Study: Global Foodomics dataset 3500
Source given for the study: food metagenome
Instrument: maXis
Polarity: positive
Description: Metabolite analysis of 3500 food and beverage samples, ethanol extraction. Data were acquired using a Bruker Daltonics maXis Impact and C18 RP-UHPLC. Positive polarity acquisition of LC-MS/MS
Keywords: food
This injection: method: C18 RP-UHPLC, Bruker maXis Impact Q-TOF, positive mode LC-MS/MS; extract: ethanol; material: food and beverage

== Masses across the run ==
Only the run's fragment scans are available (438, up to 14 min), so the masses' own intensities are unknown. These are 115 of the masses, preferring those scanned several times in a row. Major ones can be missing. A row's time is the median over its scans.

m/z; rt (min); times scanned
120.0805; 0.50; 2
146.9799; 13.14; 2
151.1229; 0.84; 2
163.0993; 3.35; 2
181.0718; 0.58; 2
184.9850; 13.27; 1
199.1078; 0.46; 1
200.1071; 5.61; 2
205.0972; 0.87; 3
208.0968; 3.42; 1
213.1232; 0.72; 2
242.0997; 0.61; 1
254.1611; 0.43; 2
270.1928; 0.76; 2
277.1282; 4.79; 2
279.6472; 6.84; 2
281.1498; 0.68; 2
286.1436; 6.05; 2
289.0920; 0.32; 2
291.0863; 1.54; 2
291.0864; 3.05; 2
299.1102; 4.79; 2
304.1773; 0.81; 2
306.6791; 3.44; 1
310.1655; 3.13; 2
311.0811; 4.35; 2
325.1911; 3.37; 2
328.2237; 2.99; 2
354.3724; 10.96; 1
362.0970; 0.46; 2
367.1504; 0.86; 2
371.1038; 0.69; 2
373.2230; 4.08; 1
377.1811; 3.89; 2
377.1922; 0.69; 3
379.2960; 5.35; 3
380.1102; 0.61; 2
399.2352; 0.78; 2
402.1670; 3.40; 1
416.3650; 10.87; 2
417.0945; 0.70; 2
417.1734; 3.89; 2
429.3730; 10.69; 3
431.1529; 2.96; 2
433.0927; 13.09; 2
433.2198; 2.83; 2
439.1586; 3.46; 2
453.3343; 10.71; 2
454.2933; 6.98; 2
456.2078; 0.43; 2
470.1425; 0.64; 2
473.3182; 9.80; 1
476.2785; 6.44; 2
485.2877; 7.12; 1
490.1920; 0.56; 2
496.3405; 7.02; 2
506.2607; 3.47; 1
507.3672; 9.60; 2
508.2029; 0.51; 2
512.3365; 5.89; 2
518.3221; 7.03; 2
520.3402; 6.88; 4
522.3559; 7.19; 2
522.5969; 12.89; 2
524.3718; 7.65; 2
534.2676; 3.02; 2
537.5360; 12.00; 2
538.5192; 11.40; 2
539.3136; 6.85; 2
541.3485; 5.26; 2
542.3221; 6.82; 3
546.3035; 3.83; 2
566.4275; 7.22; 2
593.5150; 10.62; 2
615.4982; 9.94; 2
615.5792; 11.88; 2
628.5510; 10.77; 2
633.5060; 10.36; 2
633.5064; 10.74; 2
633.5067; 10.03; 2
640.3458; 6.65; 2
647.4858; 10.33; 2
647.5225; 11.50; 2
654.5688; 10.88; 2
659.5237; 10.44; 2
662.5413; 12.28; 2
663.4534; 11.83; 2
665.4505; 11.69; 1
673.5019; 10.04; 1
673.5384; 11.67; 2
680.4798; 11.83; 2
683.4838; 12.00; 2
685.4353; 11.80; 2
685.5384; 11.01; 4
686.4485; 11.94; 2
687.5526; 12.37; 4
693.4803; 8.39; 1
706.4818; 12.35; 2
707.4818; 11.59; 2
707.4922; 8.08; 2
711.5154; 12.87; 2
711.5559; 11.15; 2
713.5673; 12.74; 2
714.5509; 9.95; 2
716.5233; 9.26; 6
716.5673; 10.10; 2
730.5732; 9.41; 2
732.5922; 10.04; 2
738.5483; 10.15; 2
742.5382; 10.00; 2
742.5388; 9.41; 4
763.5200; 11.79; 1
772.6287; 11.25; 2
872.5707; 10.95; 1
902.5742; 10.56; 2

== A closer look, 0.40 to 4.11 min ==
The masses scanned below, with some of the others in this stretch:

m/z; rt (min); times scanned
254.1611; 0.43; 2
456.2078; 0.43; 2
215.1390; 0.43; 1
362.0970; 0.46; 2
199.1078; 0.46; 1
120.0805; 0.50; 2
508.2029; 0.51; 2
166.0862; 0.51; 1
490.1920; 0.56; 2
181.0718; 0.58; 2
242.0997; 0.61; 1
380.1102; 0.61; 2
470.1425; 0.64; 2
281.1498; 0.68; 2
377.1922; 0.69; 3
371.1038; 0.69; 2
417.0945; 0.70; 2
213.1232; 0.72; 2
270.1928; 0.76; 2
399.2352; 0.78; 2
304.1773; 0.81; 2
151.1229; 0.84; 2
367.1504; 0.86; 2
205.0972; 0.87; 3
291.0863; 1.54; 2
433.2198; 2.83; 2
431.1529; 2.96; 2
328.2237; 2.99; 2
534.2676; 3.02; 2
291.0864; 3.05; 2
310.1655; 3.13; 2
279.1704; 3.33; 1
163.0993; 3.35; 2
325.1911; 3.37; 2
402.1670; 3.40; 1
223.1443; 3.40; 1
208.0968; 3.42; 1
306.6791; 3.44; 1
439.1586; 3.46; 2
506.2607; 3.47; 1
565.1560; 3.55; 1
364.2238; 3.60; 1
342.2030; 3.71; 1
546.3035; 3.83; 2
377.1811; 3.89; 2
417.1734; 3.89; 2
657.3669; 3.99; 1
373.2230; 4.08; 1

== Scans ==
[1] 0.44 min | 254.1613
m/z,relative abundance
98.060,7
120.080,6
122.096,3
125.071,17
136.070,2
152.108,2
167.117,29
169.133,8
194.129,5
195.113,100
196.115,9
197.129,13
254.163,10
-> Tentatively Verpacamide A, NC(N)=NCCCC1NC(=O)C2CCCN2C1=O or a related isomer (C11H19N5O2, [M+H]+). Likely class: Carboxylic acids and derivatives.
Assigned peaks:
254.163 precursor
197.129 C10H17N2O2+
195.113 C10H15N2O2+
194.129 C10H16N3O+
169.133 C9H17N2O+
167.117 C7H13N5+•
125.071 C6H9N2O+
120.080 C8H10N+
98.060 C5H8NO+

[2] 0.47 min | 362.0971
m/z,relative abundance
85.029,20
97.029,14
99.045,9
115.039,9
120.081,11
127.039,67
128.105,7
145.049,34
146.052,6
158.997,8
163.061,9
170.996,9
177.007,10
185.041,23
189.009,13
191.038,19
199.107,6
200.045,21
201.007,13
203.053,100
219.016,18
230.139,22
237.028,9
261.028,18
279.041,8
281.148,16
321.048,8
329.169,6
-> Low-mass fragments fit 145.049 C6H9O4+, 127.039 C6H7O3+, 120.081 C8H10N+, 115.039 C5H7O3+, 85.029 C4H5O2+.

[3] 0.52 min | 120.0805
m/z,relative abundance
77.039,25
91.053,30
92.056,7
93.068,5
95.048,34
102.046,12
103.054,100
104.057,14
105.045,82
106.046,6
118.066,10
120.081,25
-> The ion is C8H10N+. A better scan would help confirm this.

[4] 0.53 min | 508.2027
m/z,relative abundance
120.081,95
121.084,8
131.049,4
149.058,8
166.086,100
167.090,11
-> Best ion formula, uncertain: C21H34NO13+. Another ion of the same compound would help confirm this.
Assigned peaks:
166.086 C9H12NO2+
120.081 C8H10N+

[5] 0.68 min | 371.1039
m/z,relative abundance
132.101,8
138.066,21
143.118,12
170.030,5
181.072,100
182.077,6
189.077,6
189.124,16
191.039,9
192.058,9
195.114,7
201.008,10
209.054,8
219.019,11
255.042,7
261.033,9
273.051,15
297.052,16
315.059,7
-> Low-mass fragments fit 143.118 C7H15N2O+, 138.066 C6H8N3O+.

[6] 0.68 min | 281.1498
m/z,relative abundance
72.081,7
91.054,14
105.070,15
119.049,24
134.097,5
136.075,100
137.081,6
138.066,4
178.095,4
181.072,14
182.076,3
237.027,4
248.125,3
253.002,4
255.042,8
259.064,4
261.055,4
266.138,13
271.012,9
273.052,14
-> Tentatively Tyrosyl-Valine, CC(C)C(NC(=O)C(N)Cc1ccc(O)cc1)C(=O)O or a related isomer (C14H20N2O4, [M+H]+).
Assigned peaks:
136.075 C8H10NO+
134.097 C9H12N+
119.049 C8H7O+
105.070 C8H9+
91.054 C7H7+
72.081 C4H10N+

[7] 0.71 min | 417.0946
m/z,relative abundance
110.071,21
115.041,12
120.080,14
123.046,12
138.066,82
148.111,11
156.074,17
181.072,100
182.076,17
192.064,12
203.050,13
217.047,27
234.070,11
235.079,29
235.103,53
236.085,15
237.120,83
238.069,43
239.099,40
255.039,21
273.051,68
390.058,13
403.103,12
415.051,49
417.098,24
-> Low-mass fragments fit 138.066 C6H8N3O+, 120.080 C8H10N+, 110.071 C5H8N3+.

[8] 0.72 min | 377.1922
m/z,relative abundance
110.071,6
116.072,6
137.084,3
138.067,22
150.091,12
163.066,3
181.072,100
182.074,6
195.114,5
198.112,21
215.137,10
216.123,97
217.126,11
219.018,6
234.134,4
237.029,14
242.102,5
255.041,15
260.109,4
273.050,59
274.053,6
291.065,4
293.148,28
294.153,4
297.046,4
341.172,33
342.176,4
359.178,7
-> The ion is C16H29N2O8+. A better scan would help confirm this.

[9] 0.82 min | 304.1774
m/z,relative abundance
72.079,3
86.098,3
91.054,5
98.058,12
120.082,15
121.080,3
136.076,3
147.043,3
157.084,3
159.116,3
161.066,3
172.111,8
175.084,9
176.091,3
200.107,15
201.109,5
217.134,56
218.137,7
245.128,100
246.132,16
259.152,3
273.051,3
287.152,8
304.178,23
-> Likely N=C(N)NCCCC1NC(=O)C(Cc2ccccc2)NC1=O or a close isomer (C15H21N5O2, [M+H]+). Likely class: Carboxylic acids and derivatives.
Assigned peaks:
304.178 precursor
245.128 C14H17N2O2+
217.134 C13H17N2O+
200.107 C13H14NO+
172.111 C12H14N+
91.054 C7H7+

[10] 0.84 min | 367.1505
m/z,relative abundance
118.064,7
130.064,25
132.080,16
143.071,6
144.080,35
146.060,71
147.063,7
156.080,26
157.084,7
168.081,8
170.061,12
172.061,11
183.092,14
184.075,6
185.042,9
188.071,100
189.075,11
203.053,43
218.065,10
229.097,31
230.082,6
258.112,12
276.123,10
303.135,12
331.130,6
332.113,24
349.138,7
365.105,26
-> Likely 1-beta-D-Glucopyranosyl-L-tryptophan, NC(Cc1cn(C2OC(CO)C(O)C(O)C2O)c2ccccc12)C(=O)O (C17H22N2O7, [M+H]+).
Structure candidates for C17H22N2O7 [M+H]+, most likely first:
1-beta-D-Glucopyranosyl-L-tryptophan, NC(Cc1cn(C2OC(CO)C(O)C(O)C2O)c2ccccc12)C(=O)O, p=0.70
Tryptophan 2-C-mannoside, NC(Cc1c(C2OC(CO)C(O)C(O)C2O)[nH]c2ccccc12)C(=O)O, p=0.09
other, p=0.21
Assigned peaks:
349.138 C17H21N2O6+
332.113 C17H18NO6+
276.123 C15H18NO4+
258.112 C15H16NO3+
229.097 C13H13N2O2+
218.065 C8H12NO6+
188.071 C11H10NO2+
184.075 C12H10NO+
168.081 C12H10N+
156.080 C11H10N+
146.060 C9H8NO+
144.080 C10H10N+
132.080 C9H10N+
130.064 C9H8N+ indolylmethyl (quinolinium)

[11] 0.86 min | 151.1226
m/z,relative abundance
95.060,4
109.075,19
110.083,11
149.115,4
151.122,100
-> The ion is C9H15N2+. A better scan would help confirm this.

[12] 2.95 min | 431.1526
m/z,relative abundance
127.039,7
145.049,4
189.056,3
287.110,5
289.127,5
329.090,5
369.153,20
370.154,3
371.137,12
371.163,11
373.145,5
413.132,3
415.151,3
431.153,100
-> Ion C17H28NaO11+, likely [M+Na]+ of C17H28O11; structure open.

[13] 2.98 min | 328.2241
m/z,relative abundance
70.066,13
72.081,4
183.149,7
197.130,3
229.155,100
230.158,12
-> Tentatively Diprotin B, CC(C)CC(NC(=O)C1CCCN1C(=O)C(N)C(C)C)C(=O)O or a related isomer (C16H29N3O4, [M+H]+).
Structure candidates for C16H29N3O4 [M+H]+, most likely first:
Diprotin B, CC(C)CC(NC(=O)C1CCCN1C(=O)C(N)C(C)C)C(=O)O, p=0.30
CCC(C)C(NC(=O)C1CCCN1C(=O)C(N)C(C)C)C(=O)O, p=0.11
other, p=0.59
Assigned peaks:
229.155 C11H21N2O3+
183.149 C10H19N2O+
72.081 C4H10N+
70.066 C4H8N+

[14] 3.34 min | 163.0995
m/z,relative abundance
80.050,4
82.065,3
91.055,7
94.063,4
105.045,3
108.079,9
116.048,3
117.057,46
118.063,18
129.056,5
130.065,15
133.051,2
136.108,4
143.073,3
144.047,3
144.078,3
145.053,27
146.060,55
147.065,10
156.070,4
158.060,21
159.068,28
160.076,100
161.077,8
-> Precursor loses C2H6O to 117.057.

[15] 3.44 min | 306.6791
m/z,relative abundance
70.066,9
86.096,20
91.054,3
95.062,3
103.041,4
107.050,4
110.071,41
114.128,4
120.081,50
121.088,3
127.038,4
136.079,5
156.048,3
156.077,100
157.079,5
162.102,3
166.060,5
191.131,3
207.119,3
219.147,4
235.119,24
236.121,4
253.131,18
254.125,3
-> Low-mass fragments fit 86.096 C5H12N+.

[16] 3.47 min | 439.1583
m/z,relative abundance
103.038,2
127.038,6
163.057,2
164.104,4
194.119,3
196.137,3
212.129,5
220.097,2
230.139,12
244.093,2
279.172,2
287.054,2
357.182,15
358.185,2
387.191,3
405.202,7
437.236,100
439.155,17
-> Best ion formula, uncertain: C19H28NaO10+. Another ion of the same compound would help confirm this. Much of the strong signal is not assigned to this ion.

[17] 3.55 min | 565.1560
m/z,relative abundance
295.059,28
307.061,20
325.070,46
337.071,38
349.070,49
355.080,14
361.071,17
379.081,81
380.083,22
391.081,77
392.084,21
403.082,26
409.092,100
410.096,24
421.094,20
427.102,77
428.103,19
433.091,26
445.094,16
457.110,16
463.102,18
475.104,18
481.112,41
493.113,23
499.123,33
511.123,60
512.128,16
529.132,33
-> The ion is C26H29O14+.

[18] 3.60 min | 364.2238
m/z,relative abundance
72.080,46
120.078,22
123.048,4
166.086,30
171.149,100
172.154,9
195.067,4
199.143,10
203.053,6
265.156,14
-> Likely Val-Val-Phe, CC(C)C(N)C(=O)NC(C(=O)NC(Cc1ccccc1)C(=O)O)C(C)C or a close isomer (C19H29N3O4, [M+H]+). Likely class: Polypeptides.
Assigned peaks:
265.156 C17H19N3+•
171.149 C9H19N2O+
166.086 C9H12NO2+
72.080 C4H10N+

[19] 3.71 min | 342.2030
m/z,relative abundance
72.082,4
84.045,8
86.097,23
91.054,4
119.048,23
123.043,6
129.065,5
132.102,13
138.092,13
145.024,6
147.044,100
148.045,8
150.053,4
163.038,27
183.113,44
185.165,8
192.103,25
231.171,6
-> Best ion formula, uncertain: C16H28N3O5+. Another ion of the same compound would help confirm this.
Assigned peaks:
185.165 C10H21N2O+
183.113 C9H15N2O2+
163.038 C9H7O3+
147.044 C9H7O2+
145.024 C4H5N2O4+
132.102 C6H14NO2+
129.065 C5H9N2O2+
123.043 C7H7O2+
119.048 C8H7O+
91.054 C7H7+
86.097 C5H12N+

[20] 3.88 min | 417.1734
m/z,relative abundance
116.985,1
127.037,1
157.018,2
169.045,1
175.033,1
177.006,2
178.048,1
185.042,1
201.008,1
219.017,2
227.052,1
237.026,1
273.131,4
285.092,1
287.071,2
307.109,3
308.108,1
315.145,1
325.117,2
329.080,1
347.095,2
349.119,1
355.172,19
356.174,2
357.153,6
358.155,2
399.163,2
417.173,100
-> Tentatively CCCC(C)OC1OC(COC(=O)CC(C)(O)CC(=O)O)C(O)C(O)C1O or a related isomer (C17H30O10, [M+Na]+). Likely class: Saccharolipids.
Assigned peaks:
417.173 precursor
399.163 C17H28NaO9+
357.153 C17H25O8+
355.172 C16H28NaO7+
347.095 C12H20NaO10+
273.131 C11H22NaO6+
227.052 C8H12NaO6+
185.042 C6H10NaO5+
127.037 C4H8NaO3+

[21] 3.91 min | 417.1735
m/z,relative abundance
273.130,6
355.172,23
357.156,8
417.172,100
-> Tentatively CCCC(C)OC1OC(COC(=O)CC(C)(O)CC(=O)O)C(O)C(O)C1O or a related isomer (C17H30O10, [M+Na]+).
Structure candidates for C17H30O10 [M+Na]+, most likely first:
CCCC(C)OC1OC(COC(=O)CC(C)(O)CC(=O)O)C(O)C(O)C1O, p=0.41
other, p=0.59
Assigned peaks:
417.172 precursor
355.172 C16H28NaO7+
273.130 C11H22NaO6+

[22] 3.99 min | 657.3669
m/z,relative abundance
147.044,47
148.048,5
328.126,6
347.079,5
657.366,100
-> [M+Na]+ of C28H58O15; best candidate, uncertain: HO-PEG14-OH, OCCOCCOCCOCCOCCOCCOCCOCCOCCOCCOCCOCCOCCOCCO. Another ion of the same compound would help confirm this.
Assigned peaks:
657.366 precursor
147.044 C9H7O2+

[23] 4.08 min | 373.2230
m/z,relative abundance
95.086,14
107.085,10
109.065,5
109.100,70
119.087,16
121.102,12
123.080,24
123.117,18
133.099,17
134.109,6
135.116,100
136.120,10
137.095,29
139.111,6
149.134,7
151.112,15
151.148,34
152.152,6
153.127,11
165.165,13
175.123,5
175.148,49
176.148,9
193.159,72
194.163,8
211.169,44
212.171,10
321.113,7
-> Ion C19H33O7+, likely [M+H]+ of C19H32O7; structure open. Likely class: Fatty Acyls.
Structure candidates for C19H32O7 [M+H]+, most likely first:
CC1=CC(=O)CC(C)(C)C1CCC(C)OC1OC(CO)C(O)C(O)C1O, p=0.12
other, p=0.88
Assigned peaks:
211.169 C13H23O2+
193.159 C13H21O+
175.148 C13H19+
153.127 C10H17O+
151.148 C11H19+
151.112 C10H15O+
139.111 C9H15O+
137.095 C9H13O+
135.116 C10H15+
123.117 C9H15+
123.080 C8H11O+
121.102 C9H13+
109.100 C8H13+
109.065 C7H9O+
107.085 C8H11+
95.086 C7H11+

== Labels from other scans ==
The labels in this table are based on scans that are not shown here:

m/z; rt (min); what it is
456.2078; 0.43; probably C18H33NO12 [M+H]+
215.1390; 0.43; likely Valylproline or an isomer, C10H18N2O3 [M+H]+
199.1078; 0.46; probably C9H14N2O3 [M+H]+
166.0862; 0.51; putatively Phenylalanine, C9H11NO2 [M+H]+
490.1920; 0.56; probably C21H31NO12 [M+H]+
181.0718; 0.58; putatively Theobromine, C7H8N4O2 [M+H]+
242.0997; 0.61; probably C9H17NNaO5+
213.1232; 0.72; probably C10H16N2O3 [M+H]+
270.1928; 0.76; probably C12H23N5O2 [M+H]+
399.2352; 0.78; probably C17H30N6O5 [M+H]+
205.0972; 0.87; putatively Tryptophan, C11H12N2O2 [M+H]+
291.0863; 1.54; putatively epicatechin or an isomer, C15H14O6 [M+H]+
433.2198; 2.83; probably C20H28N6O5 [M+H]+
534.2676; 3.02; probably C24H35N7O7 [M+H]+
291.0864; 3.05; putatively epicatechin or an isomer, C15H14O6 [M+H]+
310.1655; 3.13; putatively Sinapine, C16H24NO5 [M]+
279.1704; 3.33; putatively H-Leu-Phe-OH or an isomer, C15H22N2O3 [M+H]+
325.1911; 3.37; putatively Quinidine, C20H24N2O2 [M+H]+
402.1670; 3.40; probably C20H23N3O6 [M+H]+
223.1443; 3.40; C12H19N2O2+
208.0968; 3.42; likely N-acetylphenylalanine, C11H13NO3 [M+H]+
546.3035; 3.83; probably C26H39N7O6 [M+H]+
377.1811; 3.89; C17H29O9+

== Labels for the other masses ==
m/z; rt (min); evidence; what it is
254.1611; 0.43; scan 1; tentatively Verpacamide A or an isomer, C11H19N5O2 [M+H]+
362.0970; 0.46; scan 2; unlabelled
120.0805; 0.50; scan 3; probably C8H10N+
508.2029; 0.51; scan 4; tentatively C21H34NO13+
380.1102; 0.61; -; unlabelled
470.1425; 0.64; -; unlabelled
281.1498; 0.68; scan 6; tentatively Tyrosyl-Valine or an isomer, C14H20N2O4 [M+H]+
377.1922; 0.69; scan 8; probably C16H29N2O8+
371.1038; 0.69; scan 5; unlabelled
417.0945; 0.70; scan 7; unlabelled
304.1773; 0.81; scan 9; likely N=C(N)NCCCC1NC(=O)C(Cc2ccccc2)NC1=O or an isomer, C15H21N5O2 [M+H]+
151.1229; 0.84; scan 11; probably C9H15N2+
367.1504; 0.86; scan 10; likely 1-beta-D-Glucopyranosyl-L-tryptophan, C17H22N2O7 [M+H]+
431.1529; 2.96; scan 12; probably C17H28O11 [M+Na]+
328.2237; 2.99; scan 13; tentatively Diprotin B or an isomer, C16H29N3O4 [M+H]+
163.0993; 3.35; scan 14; unlabelled
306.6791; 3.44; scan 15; unlabelled
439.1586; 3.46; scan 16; tentatively C19H28NaO10+ (the spectrum may be mixed)
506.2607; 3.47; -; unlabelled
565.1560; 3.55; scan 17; probably C26H29O14+
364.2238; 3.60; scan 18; likely Val-Val-Phe or an isomer, C19H29N3O4 [M+H]+
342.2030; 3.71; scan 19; tentatively C16H28N3O5+
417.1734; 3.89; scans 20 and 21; tentatively CCCC(C)OC1OC(COC(=O)CC(C)(O)CC(=O)O)C(O)C(O)C1O or an isomer, C17H30O10 [M+Na]+
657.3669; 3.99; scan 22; tentatively HO-PEG14-OH, C28H58O15 [M+Na]+, usually a lab contaminant
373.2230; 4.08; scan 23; probably C19H32O7 [M+H]+